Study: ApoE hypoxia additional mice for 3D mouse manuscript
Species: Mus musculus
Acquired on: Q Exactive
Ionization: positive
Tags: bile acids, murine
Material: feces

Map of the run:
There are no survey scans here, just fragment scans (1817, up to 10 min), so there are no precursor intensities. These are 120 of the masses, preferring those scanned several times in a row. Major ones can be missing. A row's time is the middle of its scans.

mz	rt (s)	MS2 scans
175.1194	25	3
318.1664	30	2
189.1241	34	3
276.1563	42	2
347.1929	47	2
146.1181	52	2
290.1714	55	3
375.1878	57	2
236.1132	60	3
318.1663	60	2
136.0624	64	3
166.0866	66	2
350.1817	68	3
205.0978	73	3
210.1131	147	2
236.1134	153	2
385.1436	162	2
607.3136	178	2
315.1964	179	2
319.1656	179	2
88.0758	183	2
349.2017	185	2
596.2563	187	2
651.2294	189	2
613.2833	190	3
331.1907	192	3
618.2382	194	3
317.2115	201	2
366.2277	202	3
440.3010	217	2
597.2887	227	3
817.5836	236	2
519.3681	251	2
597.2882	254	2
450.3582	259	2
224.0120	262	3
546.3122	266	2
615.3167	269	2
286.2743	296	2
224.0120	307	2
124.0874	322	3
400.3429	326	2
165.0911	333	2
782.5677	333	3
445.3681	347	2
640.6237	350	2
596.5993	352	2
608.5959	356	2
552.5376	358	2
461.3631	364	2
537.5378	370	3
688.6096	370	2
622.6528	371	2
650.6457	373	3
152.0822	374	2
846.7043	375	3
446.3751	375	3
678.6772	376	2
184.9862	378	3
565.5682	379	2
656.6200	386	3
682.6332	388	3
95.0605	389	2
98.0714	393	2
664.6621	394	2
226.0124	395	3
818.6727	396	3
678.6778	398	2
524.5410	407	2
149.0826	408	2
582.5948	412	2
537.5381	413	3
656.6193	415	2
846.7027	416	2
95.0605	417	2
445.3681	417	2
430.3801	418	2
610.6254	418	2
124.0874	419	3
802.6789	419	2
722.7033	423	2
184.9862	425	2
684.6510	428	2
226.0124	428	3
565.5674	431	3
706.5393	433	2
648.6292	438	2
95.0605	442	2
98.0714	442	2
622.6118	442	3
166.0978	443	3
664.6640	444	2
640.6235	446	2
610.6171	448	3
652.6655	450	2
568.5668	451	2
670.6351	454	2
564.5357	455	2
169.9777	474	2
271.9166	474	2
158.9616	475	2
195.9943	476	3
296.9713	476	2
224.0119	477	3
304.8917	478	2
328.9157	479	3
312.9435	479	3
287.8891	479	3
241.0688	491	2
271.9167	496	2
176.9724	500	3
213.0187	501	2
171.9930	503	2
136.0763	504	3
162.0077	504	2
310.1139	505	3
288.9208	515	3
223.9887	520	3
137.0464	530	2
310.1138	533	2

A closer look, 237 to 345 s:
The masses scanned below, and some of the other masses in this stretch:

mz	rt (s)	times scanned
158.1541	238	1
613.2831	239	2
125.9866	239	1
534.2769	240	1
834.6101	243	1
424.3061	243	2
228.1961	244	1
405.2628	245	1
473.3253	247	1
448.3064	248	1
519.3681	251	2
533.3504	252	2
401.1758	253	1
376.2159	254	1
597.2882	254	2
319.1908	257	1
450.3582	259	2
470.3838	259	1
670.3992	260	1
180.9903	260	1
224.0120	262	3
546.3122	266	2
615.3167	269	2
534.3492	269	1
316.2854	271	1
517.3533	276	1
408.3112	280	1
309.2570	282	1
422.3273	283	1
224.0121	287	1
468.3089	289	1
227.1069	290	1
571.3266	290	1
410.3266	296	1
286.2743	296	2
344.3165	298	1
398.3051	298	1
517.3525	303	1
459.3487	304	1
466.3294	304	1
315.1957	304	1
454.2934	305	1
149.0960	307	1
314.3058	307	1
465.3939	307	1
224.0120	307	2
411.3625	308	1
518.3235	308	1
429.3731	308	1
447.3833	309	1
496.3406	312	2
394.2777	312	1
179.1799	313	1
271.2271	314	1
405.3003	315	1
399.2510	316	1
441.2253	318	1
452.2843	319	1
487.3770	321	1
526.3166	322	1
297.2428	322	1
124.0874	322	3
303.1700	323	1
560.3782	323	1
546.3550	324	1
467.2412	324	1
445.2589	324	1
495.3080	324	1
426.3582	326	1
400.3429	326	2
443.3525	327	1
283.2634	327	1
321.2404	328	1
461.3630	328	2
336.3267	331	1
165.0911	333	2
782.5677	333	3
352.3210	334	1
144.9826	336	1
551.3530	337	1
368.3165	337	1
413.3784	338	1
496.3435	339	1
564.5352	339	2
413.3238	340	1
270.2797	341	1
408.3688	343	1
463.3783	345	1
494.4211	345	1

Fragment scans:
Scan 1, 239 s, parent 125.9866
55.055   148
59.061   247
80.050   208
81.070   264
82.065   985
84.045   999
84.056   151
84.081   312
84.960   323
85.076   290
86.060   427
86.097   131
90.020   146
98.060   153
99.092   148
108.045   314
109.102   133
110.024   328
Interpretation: Unknown.

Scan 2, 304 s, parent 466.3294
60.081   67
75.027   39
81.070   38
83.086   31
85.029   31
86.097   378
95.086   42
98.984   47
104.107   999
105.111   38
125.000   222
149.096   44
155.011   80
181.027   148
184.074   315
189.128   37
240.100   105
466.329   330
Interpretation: Ranked ion formulas (unconfirmed): C23H49NO6P+, score 0.59. The first would be C23H48NO6P as [M+H]+. If C23H49NO6P+: peaks explained: 240.100 C8H19NO5P+, 184.074 C5H15NO4P+, 181.027 C5H10O5P+, 155.011 C3H8O5P+, 149.096 C10H13O+, 125.000 C2H6O4P+, 104.107 C5H14NO+, 98.984 H4O4P+, 95.086 C7H11+, 86.097 C5H12N+, 60.081 C3H10N+.

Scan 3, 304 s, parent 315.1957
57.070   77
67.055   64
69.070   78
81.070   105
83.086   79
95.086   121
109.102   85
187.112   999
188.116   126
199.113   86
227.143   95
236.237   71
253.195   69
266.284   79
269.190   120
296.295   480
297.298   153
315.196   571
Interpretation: [M+H]+ of C20H26O3; probably CC(C)c1ccc2c(c1)C(=O)CC1C(C)(C(=O)O)CCCC21C or a near isomer. Likely class: Prenol lipids.
Peaks: m/z 57.070 C4H9+; m/z 67.055 C5H7+; m/z 69.070 C5H9+; m/z 81.070 C6H9+; m/z 83.086 C6H11+; m/z 95.086 C7H11+; m/z 109.102 C8H13+; m/z 187.112 C13H15O+; m/z 199.113 C14H15O+; m/z 227.143 C16H19O+ (loss of C4H8O2); m/z 253.195 C19H25+ (loss of CH2O3); m/z 269.190 C19H25O+ (loss of CH2O2); m/z 315.196 precursor
Possible structures for C20H26O3 [M+H]+ (probability): 0.47 CC(C)c1ccc2c(c1)C(=O)CC1C(C)(C(=O)O)CCCC21C; 0.53 something else

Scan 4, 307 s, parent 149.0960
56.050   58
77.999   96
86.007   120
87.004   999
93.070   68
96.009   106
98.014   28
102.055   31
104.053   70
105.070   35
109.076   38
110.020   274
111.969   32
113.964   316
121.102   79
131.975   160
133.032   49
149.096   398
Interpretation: Composition C10H13O+; not identified further. Possibly formed in the source. Some main peaks are unassigned, so the spectrum may be mixed.

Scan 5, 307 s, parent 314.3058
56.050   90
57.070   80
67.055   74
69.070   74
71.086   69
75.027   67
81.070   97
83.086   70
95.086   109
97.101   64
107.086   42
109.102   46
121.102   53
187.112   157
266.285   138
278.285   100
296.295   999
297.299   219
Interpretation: Likely the lipid SPB 19:1;O2 (C19H39NO2, [M+H]+).
Peaks: m/z 56.050 C3H6N+; m/z 57.070 C4H9+; m/z 67.055 C5H7+; m/z 69.070 C5H9+; m/z 71.086 C5H11+; m/z 81.070 C6H9+; m/z 83.086 C6H11+; m/z 95.086 C7H11+; m/z 97.101 C7H13+; m/z 107.086 C8H11+; m/z 109.102 C8H13+; m/z 121.102 C9H13+; m/z 266.285 C18H36N+ (loss of CH4O2); m/z 278.285 C19H36N+ (loss of 2 H2O); m/z 296.295 C19H38NO+ (loss of H2O)

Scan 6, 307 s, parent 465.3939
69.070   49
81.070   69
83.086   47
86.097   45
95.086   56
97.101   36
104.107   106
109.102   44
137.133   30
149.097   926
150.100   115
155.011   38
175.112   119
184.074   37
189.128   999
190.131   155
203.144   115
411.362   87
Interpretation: Ion C29H53O4+, likely [M+H]+ of C29H52O4; structure open.
Peaks: m/z 69.070 C5H9+; m/z 81.070 C6H9+; m/z 83.086 C6H11+; m/z 95.086 C7H11+; m/z 109.102 C8H13+; m/z 149.097 C10H13O+; m/z 175.112 C12H15O+; m/z 189.128 C13H17O+; m/z 203.144 C14H19O+; m/z 411.362 C29H47O+ (loss of 3 H2O)

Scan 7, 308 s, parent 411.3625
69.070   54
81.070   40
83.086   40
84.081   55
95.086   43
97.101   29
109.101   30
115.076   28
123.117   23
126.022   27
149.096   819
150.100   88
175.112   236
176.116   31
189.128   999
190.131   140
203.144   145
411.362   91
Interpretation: Tentatively CC(C)=CCCC(C)CCCC(C)=CCCC1(C)CCc2cc(C)c(C)c(C)c2O1 or a related isomer (C29H46O, [M+H]+). Likely class: Prenol lipids.
Peaks: m/z 69.070 C5H9+; m/z 95.086 C7H11+; m/z 149.096 C10H13O+; m/z 175.112 C12H15O+; m/z 189.128 C13H17O+; m/z 203.144 C14H19O+; m/z 411.362 precursor
Possible structures (probability): 0.09 CC(C)=CCCC(C)CCCC(C)=CCCC1(C)CCc2cc(C)c(C)c(C)c2O1 as [M+H]+; 0.06 CC(C)=CCCC(C)CCCC(C)CCCC1(C)CCc2c(C)c(O)c(C)c(C)c2O1 as [M+H-H2O]+; 0.03 CC(C)=CCCC(C)CCCC(C)=CCCC1(C)CCc2c(C)cc(C)c(C)c2O1 as [M+H]+ (in silico); 0.82 something else

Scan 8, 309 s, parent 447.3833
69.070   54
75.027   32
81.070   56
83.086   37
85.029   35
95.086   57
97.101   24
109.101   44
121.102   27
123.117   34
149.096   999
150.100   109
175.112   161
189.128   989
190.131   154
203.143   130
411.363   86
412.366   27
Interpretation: Comes out with scan 6, and together they fit one molecule, C29H52O4, as [M+H]+ there and [M+H-H2O]+ here. So this ion is probably C29H51O3+.
Peaks: m/z 69.070 C5H9+; m/z 81.070 C6H9+; m/z 95.086 C7H11+; m/z 109.101 C8H13+; m/z 149.096 C10H13O+; m/z 175.112 C12H15O+; m/z 189.128 C13H17O+; m/z 203.143 C14H19O+; m/z 411.363 C29H47O+ (loss of 2 H2O)

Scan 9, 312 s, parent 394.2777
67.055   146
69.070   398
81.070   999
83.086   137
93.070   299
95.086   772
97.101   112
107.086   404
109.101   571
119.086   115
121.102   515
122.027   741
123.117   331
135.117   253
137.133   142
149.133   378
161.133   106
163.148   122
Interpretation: [M+H]+ of C23H39NO2S; best candidate, uncertain: S-geranylgeranyl-cysteine, CC(C)=CCCC(C)=CCCC(C)=CCCC(C)=CCSCC(N)C(=O)O. Likely class: Prenol lipids.
Peaks: m/z 67.055 C5H7+; m/z 69.070 C5H9+; m/z 81.070 C6H9+; m/z 83.086 C6H11+; m/z 93.070 C7H9+; m/z 95.086 C7H11+; m/z 97.101 C7H13+; m/z 107.086 C8H11+; m/z 109.101 C8H13+; m/z 119.086 C9H11+; m/z 121.102 C9H13+; m/z 122.027 C3H8NO2S+; m/z 123.117 C9H15+; m/z 135.117 C10H15+; m/z 137.133 C10H17+; m/z 149.133 C11H17+; m/z 161.133 C12H17+; m/z 163.148 C12H19+
Possible structures for C23H39NO2S [M+H]+ (probability): 0.59 S-geranylgeranyl-cysteine, CC(C)=CCCC(C)=CCCC(C)=CCCC(C)=CCSCC(N)C(=O)O; 0.06 CC(C)=CCCC(C)=CCC(C=C(C)CCC=C(C)C)SCC(N)C(=O)O; 0.05 CC(C)=CCCC(C)=CCCC(C)=CCCC(C)=CCNC(CS)C(=O)O; 0.03 CC(C)=CCCC(C)=CCCC(C)=CCCC(C)=CCOC(=O)C(N)CS; 0.27 something else

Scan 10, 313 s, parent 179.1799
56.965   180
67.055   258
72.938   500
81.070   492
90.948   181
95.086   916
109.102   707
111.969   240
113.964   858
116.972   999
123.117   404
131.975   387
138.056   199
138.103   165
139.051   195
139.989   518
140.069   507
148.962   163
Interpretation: Best ion formula, uncertain: C13H23+. Another ion of the same compound would help confirm this. Some main peaks are unassigned, so the spectrum may be mixed.

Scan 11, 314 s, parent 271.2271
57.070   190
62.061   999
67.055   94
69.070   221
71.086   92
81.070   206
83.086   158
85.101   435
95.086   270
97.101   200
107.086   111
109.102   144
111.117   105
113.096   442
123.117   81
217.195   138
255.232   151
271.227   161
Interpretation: Ion C16H31O3+, likely [M+H]+ of C16H30O3; structure open. Likely class: Fatty Acyls.
Peaks: m/z 57.070 C4H9+; m/z 67.055 C5H7+; m/z 69.070 C5H9+; m/z 71.086 C5H11+; m/z 81.070 C6H9+; m/z 83.086 C6H11+; m/z 85.101 C6H13+; m/z 95.086 C7H11+; m/z 97.101 C7H13+; m/z 107.086 C8H11+; m/z 109.102 C8H13+; m/z 111.117 C8H15+; m/z 113.096 C7H13O+; m/z 123.117 C9H15+; m/z 217.195 C16H25+ (loss of 3 H2O); m/z 271.227 precursor

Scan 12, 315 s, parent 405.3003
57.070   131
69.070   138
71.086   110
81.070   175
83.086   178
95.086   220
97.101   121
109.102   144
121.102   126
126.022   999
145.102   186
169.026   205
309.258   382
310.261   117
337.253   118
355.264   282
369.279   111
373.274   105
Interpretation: Composition C25H41O4+; not identified further. Likely class: Steroids and steroid derivatives.
Peaks: m/z 57.070 C4H9+; m/z 69.070 C5H9+; m/z 71.086 C5H11+; m/z 81.070 C6H9+; m/z 83.086 C6H11+; m/z 95.086 C7H11+; m/z 97.101 C7H13+; m/z 109.102 C8H13+; m/z 121.102 C9H13+; m/z 145.102 C11H13+; m/z 309.258 C23H33+; m/z 337.253 C24H33O+; m/z 355.264 C24H35O2+; m/z 369.279 C25H37O2+ (loss of 2 H2O); m/z 373.274 C24H37O3+ (loss of CH4O)

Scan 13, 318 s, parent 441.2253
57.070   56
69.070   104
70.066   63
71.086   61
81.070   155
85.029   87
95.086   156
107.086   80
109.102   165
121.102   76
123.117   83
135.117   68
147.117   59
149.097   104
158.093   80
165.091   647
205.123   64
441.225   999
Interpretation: Ion C24H34NaO6+, likely [M+Na]+ of C24H34O6; structure open. Likely class: Prenol lipids. Another ion of the same compound would help confirm this.
Peaks: m/z 57.070 C4H9+; m/z 69.070 C5H9+; m/z 71.086 C5H11+; m/z 81.070 C6H9+; m/z 85.029 C4H5O2+; m/z 95.086 C7H11+; m/z 107.086 C8H11+; m/z 109.102 C8H13+; m/z 121.102 C9H13+; m/z 123.117 C9H15+; m/z 135.117 C10H15+; m/z 147.117 C11H15+; m/z 149.097 C10H13O+; m/z 165.091 C10H13O2+; m/z 205.123 C13H17O2+; m/z 441.225 precursor

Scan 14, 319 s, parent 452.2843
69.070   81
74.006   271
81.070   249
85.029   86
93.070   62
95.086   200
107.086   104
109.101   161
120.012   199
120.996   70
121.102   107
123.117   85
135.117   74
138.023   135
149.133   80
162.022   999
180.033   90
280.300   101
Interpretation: [M+H]+ of C25H41NO4S; best candidate, uncertain: CC(=O)NC(CS(=O)CC=C(C)CCC=C(C)CCC=C(C)CCC=C(C)C)C(=O)O.
Peaks: m/z 69.070 C5H9+; m/z 74.006 C2H4NS+; m/z 81.070 C6H9+; m/z 85.029 C4H5O2+; m/z 93.070 C7H9+; m/z 95.086 C7H11+; m/z 107.086 C8H11+; m/z 109.101 C8H13+; m/z 120.012 C3H6NO2S+; m/z 120.996 C3H5O3S+; m/z 121.102 C9H13+; m/z 123.117 C9H15+; m/z 135.117 C10H15+; m/z 138.023 C3H8NO3S+; m/z 149.133 C11H17+; m/z 162.022 C5H8NO3S+; m/z 180.033 C5H10NO4S+; m/z 280.300 C19H38N+
Possible structures for C25H41NO4S [M+H]+ (probability): 0.52 CC(=O)NC(CS(=O)CC=C(C)CCC=C(C)CCC=C(C)CCC=C(C)C)C(=O)O; 0.48 something else

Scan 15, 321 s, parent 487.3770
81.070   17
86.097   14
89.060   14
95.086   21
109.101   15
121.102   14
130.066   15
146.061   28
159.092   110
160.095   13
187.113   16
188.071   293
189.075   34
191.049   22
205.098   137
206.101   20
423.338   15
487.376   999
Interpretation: By mass alone: 159.092 C10H11N2+, 130.066 C9H8N+, 109.101 C8H13+, 95.086 C7H11+, 81.070 C6H9+. Commonly read as 159.092 (tryptophan immonium), though other structures fit.

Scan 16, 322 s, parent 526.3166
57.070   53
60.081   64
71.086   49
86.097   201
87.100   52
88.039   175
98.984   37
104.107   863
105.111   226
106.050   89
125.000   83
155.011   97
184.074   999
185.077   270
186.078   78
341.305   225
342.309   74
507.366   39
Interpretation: Tentatively the lipid LPS 18:0 (C24H48NO9P, [M+H]+).
Peaks: m/z 57.070 C4H9+; m/z 60.081 C3H10N+; m/z 71.086 C5H11+; m/z 86.097 C5H12N+; m/z 88.039 C3H6NO2+; m/z 104.107 C5H14NO+; m/z 106.050 C3H8NO3+; m/z 125.000 C2H6O4P+; m/z 155.011 C3H8O5P+; m/z 184.074 C5H15NO4P+; m/z 341.305 C21H41O3+

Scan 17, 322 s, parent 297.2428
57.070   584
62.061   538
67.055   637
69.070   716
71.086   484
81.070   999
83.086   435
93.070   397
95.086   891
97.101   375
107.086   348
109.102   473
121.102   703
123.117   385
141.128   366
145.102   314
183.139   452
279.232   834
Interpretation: Likely the lipid FA 18:2;O (C18H32O3, [M+H]+).
Peaks: m/z 57.070 C4H9+; m/z 67.055 C5H7+; m/z 69.070 C5H9+; m/z 71.086 C5H11+; m/z 81.070 C6H9+; m/z 83.086 C6H11+; m/z 93.070 C7H9+; m/z 95.086 C7H11+; m/z 97.101 C7H13+; m/z 107.086 C8H11+; m/z 109.102 C8H13+; m/z 121.102 C9H13+; m/z 123.117 C9H15+; m/z 141.128 C9H17O+; m/z 145.102 C11H13+; m/z 183.139 C11H19O2+; m/z 279.232 C18H31O2+ (loss of H2O)

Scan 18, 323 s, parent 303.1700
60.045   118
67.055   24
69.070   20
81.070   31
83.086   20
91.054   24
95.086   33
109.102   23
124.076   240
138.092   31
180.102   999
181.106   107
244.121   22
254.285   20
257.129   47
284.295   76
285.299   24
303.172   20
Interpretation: Best ion formula, uncertain: C17H23N2O3+.
Peaks: m/z 60.045 C2H6NO+; m/z 124.076 C7H10NO+; m/z 180.102 C10H14NO2+; m/z 257.129 C15H17N2O2+ (loss of C2H6O); m/z 303.172 precursor

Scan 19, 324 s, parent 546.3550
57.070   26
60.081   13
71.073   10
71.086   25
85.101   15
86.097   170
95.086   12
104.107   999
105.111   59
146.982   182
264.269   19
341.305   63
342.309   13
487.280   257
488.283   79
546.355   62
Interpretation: Ion C26H54NNaO7P+, likely [M+Na]+ of C26H54NO7P; structure open. Likely class: Glycerophospholipids.
Peaks: m/z 86.097 C5H12N+; m/z 104.107 C5H14NO+; m/z 146.982 C2H5NaO4P+; m/z 341.305 C21H41O3+; m/z 487.280 C23H45NaO7P+ (loss of C3H9N); m/z 546.355 precursor

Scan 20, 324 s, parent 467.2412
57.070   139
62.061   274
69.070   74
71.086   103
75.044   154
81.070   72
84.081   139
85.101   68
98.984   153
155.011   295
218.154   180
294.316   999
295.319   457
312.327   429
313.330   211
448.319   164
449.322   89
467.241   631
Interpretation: By mass alone: 85.101 C6H13+, 84.081 C5H10N+, 81.070 C6H9+, 75.044 C3H7O2+, 71.086 C5H11+, 69.070 C5H9+, 62.061 C2H8NO+, 57.070 C4H9+.

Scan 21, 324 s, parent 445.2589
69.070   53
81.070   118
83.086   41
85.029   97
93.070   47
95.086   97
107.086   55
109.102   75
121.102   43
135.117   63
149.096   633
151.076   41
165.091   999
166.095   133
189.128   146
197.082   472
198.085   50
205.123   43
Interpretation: Best ion formula, uncertain: C26H37O6+.
Peaks: m/z 69.070 C5H9+; m/z 81.070 C6H9+; m/z 83.086 C6H11+; m/z 85.029 C4H5O2+; m/z 93.070 C7H9+; m/z 95.086 C7H11+; m/z 107.086 C8H11+; m/z 109.102 C8H13+; m/z 121.102 C9H13+; m/z 135.117 C10H15+; m/z 149.096 C10H13O+; m/z 151.076 C9H11O2+; m/z 165.091 C10H13O2+; m/z 189.128 C13H17O+; m/z 197.082 C10H13O4+; m/z 205.123 C13H17O2+

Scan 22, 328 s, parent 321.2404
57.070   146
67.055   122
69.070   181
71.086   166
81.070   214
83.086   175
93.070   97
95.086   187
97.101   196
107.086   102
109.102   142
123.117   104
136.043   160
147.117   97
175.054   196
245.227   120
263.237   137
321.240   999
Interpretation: Ion C18H34NaO3+, likely [M+Na]+ of C18H34O3; structure open. Likely class: Fatty Acyls. Another ion of the same compound would help confirm this.
Peaks: m/z 57.070 C4H9+; m/z 67.055 C5H7+; m/z 69.070 C5H9+; m/z 71.086 C5H11+; m/z 81.070 C6H9+; m/z 83.086 C6H11+; m/z 93.070 C7H9+; m/z 95.086 C7H11+; m/z 97.101 C7H13+; m/z 107.086 C8H11+; m/z 109.102 C8H13+; m/z 123.117 C9H15+; m/z 147.117 C11H15+; m/z 245.227 C18H29+; m/z 263.237 C18H31O+; m/z 321.240 precursor

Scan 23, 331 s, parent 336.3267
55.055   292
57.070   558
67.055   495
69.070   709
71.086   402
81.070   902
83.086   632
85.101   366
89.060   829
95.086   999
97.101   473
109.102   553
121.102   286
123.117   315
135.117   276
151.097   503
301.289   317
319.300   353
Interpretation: Best ion formula, uncertain: C22H42NO+.
Peaks: m/z 55.055 C4H7+; m/z 57.070 C4H9+; m/z 67.055 C5H7+; m/z 69.070 C5H9+; m/z 71.086 C5H11+; m/z 81.070 C6H9+; m/z 83.086 C6H11+; m/z 85.101 C6H13+; m/z 95.086 C7H11+; m/z 97.101 C7H13+; m/z 109.102 C8H13+; m/z 121.102 C9H13+; m/z 123.117 C9H15+; m/z 135.117 C10H15+; m/z 301.289 C22H37+ (loss of H2O + NH3); m/z 319.300 C22H39O+ (loss of NH3)

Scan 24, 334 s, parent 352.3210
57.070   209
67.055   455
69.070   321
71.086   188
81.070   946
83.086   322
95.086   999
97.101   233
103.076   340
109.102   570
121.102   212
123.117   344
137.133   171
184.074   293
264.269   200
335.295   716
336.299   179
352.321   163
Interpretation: Ion C22H42NO2+, likely [M+NH4]+ of C22H38O2; structure open. Likely class: Fatty Acyls.
Peaks: m/z 57.070 C4H9+; m/z 67.055 C5H7+; m/z 69.070 C5H9+; m/z 71.086 C5H11+; m/z 81.070 C6H9+; m/z 83.086 C6H11+; m/z 95.086 C7H11+; m/z 97.101 C7H13+; m/z 103.076 C5H11O2+; m/z 109.102 C8H13+; m/z 121.102 C9H13+; m/z 123.117 C9H15+; m/z 137.133 C10H17+; m/z 264.269 C18H34N+ (loss of C4H8O2); m/z 335.295 C22H39O2+ (loss of NH3); m/z 352.321 precursor

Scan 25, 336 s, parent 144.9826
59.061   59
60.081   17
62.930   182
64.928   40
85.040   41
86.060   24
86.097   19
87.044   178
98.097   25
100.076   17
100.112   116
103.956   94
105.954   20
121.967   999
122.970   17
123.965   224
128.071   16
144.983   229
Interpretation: Likely inorganic or metal-containing ion.

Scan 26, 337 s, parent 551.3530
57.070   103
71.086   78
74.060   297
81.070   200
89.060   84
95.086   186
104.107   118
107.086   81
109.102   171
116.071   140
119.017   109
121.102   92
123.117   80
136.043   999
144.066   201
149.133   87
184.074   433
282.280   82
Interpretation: By mass alone: 149.133 C11H17+, 144.066 C6H10NO3+, 123.117 C9H15+, 121.102 C9H13+, 116.071 C5H10NO2+, 109.102 C8H13+, 107.086 C8H11+, 104.107 C5H14NO+, 95.086 C7H11+, 89.060 C4H9O2+, 81.070 C6H9+, 74.060 C3H8NO+, 71.086 C5H11+, 57.070 C4H9+. Ranked ion formulas (unconfirmed): C30H51N2O5S+, score 0.19.

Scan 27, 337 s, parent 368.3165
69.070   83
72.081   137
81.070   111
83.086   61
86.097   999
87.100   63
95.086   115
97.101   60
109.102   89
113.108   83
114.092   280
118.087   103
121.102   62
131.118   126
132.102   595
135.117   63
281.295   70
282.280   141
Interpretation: Likely the lipid FA 16:1 amide of leucine (C22H41NO3, [M+H]+).
Peaks: m/z 69.070 C5H9+; m/z 72.081 C4H10N+; m/z 81.070 C6H9+; m/z 83.086 C6H11+; m/z 86.097 C5H12N+; m/z 95.086 C7H11+; m/z 97.101 C7H13+; m/z 109.102 C8H13+; m/z 114.092 C6H12NO+; m/z 118.087 C5H12NO2+; m/z 121.102 C9H13+; m/z 132.102 C6H14NO2+; m/z 135.117 C10H15+; m/z 282.280 C18H36NO+ (loss of C4H6O2)

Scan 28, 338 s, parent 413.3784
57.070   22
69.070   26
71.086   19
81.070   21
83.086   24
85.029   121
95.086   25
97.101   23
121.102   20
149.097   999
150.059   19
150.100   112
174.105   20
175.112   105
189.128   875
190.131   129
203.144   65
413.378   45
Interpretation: Best ion formula, uncertain: C29H49O+.
Peaks: m/z 149.097 C10H13O+; m/z 175.112 C12H15O+; m/z 189.128 C13H17O+; m/z 203.144 C14H19O+; m/z 413.378 precursor

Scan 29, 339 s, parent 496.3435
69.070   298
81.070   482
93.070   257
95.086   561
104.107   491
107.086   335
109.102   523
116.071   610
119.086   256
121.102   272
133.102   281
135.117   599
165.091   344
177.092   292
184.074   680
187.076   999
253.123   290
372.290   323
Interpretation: Ranked ion formulas (unconfirmed): C31H46NO4+, score 0.71. The first would be C31H45NO4 as [M+H]+. If C31H46NO4+: fragments: 372.290 C24H38NO2+, 253.123 C17H17O2+, 187.076 C12H11O2+, 177.092 C11H13O2+, 165.091 C10H13O2+, 135.117 C10H15+, 133.102 C10H13+, 121.102 C9H13+, 119.086 C9H11+, 116.071 C5H10NO2+, 109.102 C8H13+, 107.086 C8H11+, 104.107 C5H14NO+, 95.086 C7H11+, 93.070 C7H9+, 81.070 C6H9+, 69.070 C5H9+.

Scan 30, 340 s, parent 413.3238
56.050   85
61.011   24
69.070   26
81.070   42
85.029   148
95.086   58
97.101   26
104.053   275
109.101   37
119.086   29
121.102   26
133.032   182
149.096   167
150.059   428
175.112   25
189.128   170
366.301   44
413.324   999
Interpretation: Composition C22H46NaO5+; not identified further. Another ion of the same compound would help confirm this.

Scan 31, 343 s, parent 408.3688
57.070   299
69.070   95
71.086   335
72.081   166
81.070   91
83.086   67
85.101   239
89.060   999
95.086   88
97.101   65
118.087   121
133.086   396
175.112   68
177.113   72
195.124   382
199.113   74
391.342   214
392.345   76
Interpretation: Tentatively 2-[2-[2-(2-tetradecoxyethoxy)ethoxy]ethoxy]ethanol, CCCCCCCCCCCCCCOCCOCCOCCOCCO or a related isomer (C22H46O5, [M+NH4]+). Likely class: Organooxygen compounds.
Peaks: m/z 57.070 C4H9+; m/z 69.070 C5H9+; m/z 71.086 C5H11+; m/z 81.070 C6H9+; m/z 83.086 C6H11+; m/z 85.101 C6H13+; m/z 95.086 C7H11+; m/z 97.101 C7H13+; m/z 195.124 C8H19O5+; m/z 391.342 C22H47O5+ (loss of NH3)

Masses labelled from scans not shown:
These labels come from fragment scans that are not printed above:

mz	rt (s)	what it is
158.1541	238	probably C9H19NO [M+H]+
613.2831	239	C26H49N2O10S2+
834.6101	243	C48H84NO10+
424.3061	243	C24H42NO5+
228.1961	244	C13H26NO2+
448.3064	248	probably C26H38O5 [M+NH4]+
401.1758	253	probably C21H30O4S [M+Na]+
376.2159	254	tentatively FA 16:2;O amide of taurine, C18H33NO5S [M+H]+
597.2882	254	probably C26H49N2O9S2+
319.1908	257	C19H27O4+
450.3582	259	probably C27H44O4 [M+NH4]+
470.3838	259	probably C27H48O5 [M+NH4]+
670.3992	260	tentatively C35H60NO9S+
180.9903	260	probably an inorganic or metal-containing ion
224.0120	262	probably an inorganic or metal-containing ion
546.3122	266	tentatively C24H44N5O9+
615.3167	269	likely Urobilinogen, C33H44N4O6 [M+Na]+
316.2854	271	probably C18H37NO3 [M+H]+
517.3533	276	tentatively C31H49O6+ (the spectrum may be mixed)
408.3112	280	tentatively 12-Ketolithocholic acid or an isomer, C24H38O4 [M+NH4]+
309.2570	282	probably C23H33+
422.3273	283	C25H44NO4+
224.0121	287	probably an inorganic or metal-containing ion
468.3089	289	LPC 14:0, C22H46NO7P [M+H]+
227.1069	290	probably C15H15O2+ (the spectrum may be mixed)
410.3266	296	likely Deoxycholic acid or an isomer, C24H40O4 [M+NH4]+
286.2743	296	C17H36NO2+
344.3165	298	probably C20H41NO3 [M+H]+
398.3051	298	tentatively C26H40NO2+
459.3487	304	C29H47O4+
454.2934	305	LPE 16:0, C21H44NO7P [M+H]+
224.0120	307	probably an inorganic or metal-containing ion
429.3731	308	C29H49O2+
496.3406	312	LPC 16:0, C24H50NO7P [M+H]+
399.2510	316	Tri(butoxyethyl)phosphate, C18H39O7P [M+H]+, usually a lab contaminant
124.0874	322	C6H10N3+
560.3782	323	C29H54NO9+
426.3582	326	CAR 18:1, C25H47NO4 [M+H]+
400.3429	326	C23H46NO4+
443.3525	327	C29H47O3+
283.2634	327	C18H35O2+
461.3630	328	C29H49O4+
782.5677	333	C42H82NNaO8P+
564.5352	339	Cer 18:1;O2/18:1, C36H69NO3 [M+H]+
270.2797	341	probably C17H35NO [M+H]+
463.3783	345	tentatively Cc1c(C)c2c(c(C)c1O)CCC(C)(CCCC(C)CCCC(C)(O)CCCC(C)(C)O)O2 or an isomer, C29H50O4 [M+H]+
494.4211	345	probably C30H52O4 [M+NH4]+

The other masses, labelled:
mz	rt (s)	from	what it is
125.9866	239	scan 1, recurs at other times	unlabelled (perhaps background, or a peak's tail)
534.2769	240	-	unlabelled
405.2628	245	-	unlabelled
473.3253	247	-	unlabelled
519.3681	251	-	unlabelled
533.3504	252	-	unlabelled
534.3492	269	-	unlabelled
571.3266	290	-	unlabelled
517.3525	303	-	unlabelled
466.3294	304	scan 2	unlabelled
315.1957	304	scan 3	likely CC(C)c1ccc2c(c1)C(=O)CC1C(C)(C(=O)O)CCCC21C or an isomer, C20H26O3 [M+H]+
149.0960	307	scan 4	probably C10H13O+ (the spectrum may be mixed)
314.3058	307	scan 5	likely SPB 19:1;O2, C19H39NO2 [M+H]+
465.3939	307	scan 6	probably C29H52O4 [M+H]+
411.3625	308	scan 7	tentatively CC(C)=CCCC(C)CCCC(C)=CCCC1(C)CCc2cc(C)c(C)c(C)c2O1 or an isomer, C29H46O [M+H]+
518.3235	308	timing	probably [M+Na]+ of the molecule that gives 496.3406 (LPC 16:0)
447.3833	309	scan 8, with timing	probably [M+H-H2O]+ of the molecule that gives 465.3939 (C29H52O4)
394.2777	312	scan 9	tentatively S-geranylgeranyl-cysteine, C23H39NO2S [M+H]+
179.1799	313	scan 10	tentatively C13H23+ (the spectrum may be mixed)
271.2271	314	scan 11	probably C16H30O3 [M+H]+
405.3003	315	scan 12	C25H41O4+
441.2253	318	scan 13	probably C24H34O6 [M+Na]+
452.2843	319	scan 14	tentatively CC(=O)NC(CS(=O)CC=C(C)CCC=C(C)CCC=C(C)CCC=C(C)C)C(=O)O, C25H41NO4S [M+H]+
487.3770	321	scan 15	unlabelled
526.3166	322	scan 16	tentatively LPS 18:0, C24H48NO9P [M+H]+
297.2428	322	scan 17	likely FA 18:2;O, C18H32O3 [M+H]+
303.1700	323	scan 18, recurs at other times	tentatively C17H23N2O3+ (perhaps background, or a peak's tail)
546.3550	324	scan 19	probably C26H54NO7P [M+Na]+
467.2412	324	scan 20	unlabelled
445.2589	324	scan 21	tentatively C26H37O6+
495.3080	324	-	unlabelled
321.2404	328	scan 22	probably C18H34O3 [M+Na]+
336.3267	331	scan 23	tentatively C22H42NO+
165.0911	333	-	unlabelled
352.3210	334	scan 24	probably C22H38O2 [M+NH4]+
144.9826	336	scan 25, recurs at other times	probably an inorganic or metal-containing ion (perhaps background, or a peak's tail)
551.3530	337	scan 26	unlabelled
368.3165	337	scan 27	likely FA 16:1 amide of leucine, C22H41NO3 [M+H]+
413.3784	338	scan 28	tentatively C29H49O+
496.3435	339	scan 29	unlabelled
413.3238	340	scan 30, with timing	probably [M+Na]+ of the molecule that gives 408.3688 (C22H46O5), usually a lab contaminant
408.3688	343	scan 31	tentatively 2-[2-[2-(2-tetradecoxyethoxy)ethoxy]ethoxy]ethanol or an isomer, C22H46O5 [M+NH4]+, usually a lab contaminant

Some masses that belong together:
- At 307 s, 2 masses probably come from one molecule, C29H52O4: 465.3939 [M+H]+ and 447.3833 [M+H-H2O]+.
- At 312 s, 2 masses probably come from one molecule, LPC 16:0 (C24H50NO7P): 496.3406 [M+H]+ and 518.3235 [M+Na]+.
- At 343 s, 2 masses probably come from one molecule, tentatively 2-[2-[2-(2-tetradecoxyethoxy)ethoxy]ethoxy]ethanol or an isomer (C22H46O5), usually a lab contaminant: 408.3688 [M+NH4]+ and 413.3238 [M+Na]+.